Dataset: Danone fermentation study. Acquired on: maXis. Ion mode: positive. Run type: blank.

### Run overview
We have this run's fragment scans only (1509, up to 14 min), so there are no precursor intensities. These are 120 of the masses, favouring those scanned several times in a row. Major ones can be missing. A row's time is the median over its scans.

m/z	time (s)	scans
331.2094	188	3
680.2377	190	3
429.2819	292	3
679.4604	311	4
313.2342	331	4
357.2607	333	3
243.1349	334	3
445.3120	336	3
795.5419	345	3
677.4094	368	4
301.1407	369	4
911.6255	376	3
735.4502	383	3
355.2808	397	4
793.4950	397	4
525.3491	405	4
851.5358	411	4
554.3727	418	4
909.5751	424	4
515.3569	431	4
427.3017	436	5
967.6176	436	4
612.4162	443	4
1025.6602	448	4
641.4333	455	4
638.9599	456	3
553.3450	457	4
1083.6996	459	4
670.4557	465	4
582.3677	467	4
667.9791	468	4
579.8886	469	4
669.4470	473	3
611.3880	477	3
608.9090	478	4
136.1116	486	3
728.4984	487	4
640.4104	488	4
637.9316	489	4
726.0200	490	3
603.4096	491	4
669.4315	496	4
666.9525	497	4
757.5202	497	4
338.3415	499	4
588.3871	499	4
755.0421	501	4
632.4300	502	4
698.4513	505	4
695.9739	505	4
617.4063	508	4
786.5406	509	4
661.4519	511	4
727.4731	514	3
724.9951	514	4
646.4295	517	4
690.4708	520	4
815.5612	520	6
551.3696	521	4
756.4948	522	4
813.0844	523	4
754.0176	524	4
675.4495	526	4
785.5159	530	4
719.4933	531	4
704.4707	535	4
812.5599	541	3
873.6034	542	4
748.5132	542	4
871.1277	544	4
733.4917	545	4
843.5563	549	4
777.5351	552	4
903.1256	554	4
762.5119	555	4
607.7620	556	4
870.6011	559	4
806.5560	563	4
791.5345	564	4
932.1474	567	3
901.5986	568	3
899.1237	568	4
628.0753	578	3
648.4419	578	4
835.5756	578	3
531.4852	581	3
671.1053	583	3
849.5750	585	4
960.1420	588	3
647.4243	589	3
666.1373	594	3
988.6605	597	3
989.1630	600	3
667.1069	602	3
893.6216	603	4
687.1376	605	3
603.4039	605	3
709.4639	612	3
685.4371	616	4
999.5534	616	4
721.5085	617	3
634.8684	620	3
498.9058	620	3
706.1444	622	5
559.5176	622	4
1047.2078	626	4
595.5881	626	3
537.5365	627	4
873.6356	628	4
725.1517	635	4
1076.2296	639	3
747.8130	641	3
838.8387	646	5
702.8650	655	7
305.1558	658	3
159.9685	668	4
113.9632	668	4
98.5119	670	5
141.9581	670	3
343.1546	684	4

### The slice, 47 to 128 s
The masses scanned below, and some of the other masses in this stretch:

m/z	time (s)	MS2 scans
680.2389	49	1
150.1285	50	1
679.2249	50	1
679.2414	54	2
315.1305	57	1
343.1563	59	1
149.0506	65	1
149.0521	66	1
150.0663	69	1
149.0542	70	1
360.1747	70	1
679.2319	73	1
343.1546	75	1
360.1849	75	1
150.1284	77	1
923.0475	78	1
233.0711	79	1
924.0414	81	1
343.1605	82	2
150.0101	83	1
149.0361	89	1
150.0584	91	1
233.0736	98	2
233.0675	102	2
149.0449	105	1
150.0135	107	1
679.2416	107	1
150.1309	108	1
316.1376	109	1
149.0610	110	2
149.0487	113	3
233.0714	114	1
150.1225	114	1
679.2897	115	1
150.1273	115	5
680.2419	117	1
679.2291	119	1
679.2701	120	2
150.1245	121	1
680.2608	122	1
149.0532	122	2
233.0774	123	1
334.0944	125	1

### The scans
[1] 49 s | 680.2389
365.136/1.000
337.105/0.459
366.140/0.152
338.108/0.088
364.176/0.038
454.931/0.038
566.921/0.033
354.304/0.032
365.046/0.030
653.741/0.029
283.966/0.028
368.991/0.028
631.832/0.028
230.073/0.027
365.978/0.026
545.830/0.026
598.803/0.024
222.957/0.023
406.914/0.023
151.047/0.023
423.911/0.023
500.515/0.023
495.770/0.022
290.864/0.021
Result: Tentative formulas, best first: C28H42NO18+ 0.70. If right, neutral C28H38O18, [M+NH4]+. Assuming C28H42NO18+: assigned ions: 365.136 C22H21O5+, 337.105 C20H17O5+.

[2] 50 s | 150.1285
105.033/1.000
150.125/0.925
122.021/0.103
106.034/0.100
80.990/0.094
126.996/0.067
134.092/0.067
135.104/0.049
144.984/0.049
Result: Best ion formula, uncertain: C10H16N+.

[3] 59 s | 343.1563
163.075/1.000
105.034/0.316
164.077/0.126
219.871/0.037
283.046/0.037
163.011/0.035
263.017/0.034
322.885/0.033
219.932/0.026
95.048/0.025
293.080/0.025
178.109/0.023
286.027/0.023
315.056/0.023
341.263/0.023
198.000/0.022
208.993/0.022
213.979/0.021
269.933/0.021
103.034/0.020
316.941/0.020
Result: Tentative formulas, best first: C20H24ClN2O+ 0.22.

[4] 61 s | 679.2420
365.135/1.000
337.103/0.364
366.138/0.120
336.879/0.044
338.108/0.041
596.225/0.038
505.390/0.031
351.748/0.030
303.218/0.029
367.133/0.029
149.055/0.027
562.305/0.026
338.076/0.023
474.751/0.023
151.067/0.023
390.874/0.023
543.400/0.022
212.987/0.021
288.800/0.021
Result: Best ion formula, uncertain: C35H35N8O5S+. This scan alone may not settle the call. Estimated probability 0.73.
Ranked candidates for C35H34N8O5S [M+H]+:
[C-]#[N+]C(=Cc1cc2c(s1)-c1ccc(N(C)CCOC(=O)NCc3ccc(COc4nc(N)nc5nc[nH]c45)cc3)cc1C2(C)C)C(=O)OC: 0.19
COC(=O)C(C#N)=Cc1cc2c(s1)-c1ccc(N(C)CCOC(=O)NCc3ccc(COc4nc(N)nc5nc[nH]c45)cc3)cc1C2(C)C: 0.10
none of these: 0.71

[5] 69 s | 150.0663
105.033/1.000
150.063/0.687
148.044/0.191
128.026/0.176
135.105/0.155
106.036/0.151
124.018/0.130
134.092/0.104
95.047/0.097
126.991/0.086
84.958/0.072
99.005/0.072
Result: Best ion formula, uncertain: C7H8N3O+. This scan alone may not settle the call.

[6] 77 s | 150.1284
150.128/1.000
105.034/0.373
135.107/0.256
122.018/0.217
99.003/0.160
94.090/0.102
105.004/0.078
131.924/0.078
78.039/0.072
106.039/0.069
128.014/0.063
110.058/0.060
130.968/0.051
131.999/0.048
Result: Best ion formula, uncertain: C10H16N+. This scan alone may not settle the call.

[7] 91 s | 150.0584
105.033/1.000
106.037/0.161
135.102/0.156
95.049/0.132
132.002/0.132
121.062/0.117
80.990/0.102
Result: Best ion formula, uncertain: C5H12NO2S+. This scan alone may not settle the call.

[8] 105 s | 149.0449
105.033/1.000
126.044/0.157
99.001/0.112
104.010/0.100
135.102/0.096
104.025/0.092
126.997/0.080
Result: Tentative formulas, best first: C6H5N4O+ 0.22.

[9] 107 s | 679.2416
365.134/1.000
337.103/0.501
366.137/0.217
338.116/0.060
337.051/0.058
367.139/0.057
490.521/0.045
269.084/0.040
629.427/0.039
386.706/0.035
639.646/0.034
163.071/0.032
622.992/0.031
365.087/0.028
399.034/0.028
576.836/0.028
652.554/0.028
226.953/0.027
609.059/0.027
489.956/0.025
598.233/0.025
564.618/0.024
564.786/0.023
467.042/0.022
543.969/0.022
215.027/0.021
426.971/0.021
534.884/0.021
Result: Best ion formula, uncertain: C35H35N8O5S+. This scan alone may not settle the call. Estimated probability 0.64.
Peak formulas, by exact mass:
269.084: C13H17O4S+
Ranked candidates for C35H34N8O5S [M+H]+:
[C-]#[N+]C(=Cc1cc2c(s1)-c1ccc(N(C)CCOC(=O)NCc3ccc(COc4nc(N)nc5nc[nH]c45)cc3)cc1C2(C)C)C(=O)OC: 0.17
COC(=O)C(C#N)=Cc1cc2c(s1)-c1ccc(N(C)CCOC(=O)NCc3ccc(COc4nc(N)nc5nc[nH]c45)cc3)cc1C2(C)C: 0.08
none of these: 0.75

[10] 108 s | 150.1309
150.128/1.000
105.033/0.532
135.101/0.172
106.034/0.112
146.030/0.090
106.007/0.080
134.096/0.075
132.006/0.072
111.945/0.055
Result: Not annotated.

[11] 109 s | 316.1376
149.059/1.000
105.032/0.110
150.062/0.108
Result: Tentative formulas, best first: C14H22NO7+ 0.10.

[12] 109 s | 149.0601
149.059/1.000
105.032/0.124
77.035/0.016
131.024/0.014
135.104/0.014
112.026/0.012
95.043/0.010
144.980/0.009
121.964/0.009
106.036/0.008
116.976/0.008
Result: The ion is C9H9O2+.

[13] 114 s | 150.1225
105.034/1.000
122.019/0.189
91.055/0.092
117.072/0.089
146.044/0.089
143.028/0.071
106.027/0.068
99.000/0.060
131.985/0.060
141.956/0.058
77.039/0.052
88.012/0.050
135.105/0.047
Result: Not annotated.

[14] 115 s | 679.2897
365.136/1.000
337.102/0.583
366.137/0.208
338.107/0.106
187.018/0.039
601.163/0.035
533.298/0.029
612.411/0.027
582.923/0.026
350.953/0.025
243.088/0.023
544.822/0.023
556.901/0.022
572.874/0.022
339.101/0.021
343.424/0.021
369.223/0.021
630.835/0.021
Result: Tentative formulas, best first: C29H47N2O16+ 0.09.

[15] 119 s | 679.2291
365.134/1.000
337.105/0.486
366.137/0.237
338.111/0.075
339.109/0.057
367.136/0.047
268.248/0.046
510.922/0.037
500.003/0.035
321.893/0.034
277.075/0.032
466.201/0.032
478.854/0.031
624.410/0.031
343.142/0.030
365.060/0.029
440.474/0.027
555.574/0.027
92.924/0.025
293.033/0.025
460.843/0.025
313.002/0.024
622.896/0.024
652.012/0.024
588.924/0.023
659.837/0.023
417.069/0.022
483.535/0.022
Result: Tentative formulas, best first: C38H35N2O10+ 0.08.

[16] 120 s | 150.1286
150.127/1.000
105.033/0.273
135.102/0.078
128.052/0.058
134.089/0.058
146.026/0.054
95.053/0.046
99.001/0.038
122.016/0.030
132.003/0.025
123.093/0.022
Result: Best ion formula, uncertain: C10H16N+.

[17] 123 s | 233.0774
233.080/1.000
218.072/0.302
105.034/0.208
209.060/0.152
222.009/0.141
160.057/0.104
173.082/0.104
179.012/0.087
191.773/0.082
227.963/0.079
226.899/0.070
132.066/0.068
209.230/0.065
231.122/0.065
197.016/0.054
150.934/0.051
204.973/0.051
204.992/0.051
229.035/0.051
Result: The ion is C11H14NaO4+. Another ion of the same compound would help confirm this.

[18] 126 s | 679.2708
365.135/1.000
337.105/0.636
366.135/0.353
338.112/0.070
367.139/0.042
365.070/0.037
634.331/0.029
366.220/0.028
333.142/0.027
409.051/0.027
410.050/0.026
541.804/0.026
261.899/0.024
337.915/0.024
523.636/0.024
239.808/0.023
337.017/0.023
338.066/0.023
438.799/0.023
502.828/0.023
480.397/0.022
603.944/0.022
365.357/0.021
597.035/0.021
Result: Tentative formulas, best first: C32H43N2O14+ 0.13.

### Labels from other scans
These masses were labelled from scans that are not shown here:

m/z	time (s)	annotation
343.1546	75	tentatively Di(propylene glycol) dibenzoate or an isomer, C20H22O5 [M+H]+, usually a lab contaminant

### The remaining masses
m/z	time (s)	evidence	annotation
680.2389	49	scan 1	unknown
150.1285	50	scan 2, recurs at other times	tentatively C10H16N+ (perhaps background, or a peak's tail)
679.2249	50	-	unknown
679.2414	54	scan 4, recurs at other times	tentatively C35H35N8O5S+ (perhaps background, or a peak's tail)
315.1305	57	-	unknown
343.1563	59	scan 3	unknown
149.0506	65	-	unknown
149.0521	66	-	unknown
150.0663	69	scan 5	tentatively C7H8N3O+
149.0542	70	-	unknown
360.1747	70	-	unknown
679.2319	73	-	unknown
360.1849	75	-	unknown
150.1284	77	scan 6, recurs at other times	tentatively C10H16N+ (perhaps background, or a peak's tail)
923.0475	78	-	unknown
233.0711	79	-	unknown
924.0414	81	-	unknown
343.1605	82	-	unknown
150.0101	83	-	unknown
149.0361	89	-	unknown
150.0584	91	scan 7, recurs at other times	tentatively C5H12NO2S+ (perhaps background, or a peak's tail)
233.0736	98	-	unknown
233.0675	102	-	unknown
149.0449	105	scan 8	unknown
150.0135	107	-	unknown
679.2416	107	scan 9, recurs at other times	tentatively C35H35N8O5S+ (perhaps background, or a peak's tail)
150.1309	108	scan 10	unknown
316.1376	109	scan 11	unknown
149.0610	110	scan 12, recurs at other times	probably C9H9O2+ (perhaps background, or a peak's tail)
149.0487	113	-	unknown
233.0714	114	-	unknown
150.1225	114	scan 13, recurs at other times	unknown (perhaps background, or a peak's tail)
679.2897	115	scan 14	unknown
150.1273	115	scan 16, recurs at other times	tentatively C10H16N+ (perhaps background, or a peak's tail)
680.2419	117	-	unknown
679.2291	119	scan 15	unknown
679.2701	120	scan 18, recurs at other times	unknown (perhaps background, or a peak's tail)
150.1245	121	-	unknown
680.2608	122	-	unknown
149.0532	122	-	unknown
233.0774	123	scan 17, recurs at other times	probably C11H14NaO4+ (perhaps background, or a peak's tail)
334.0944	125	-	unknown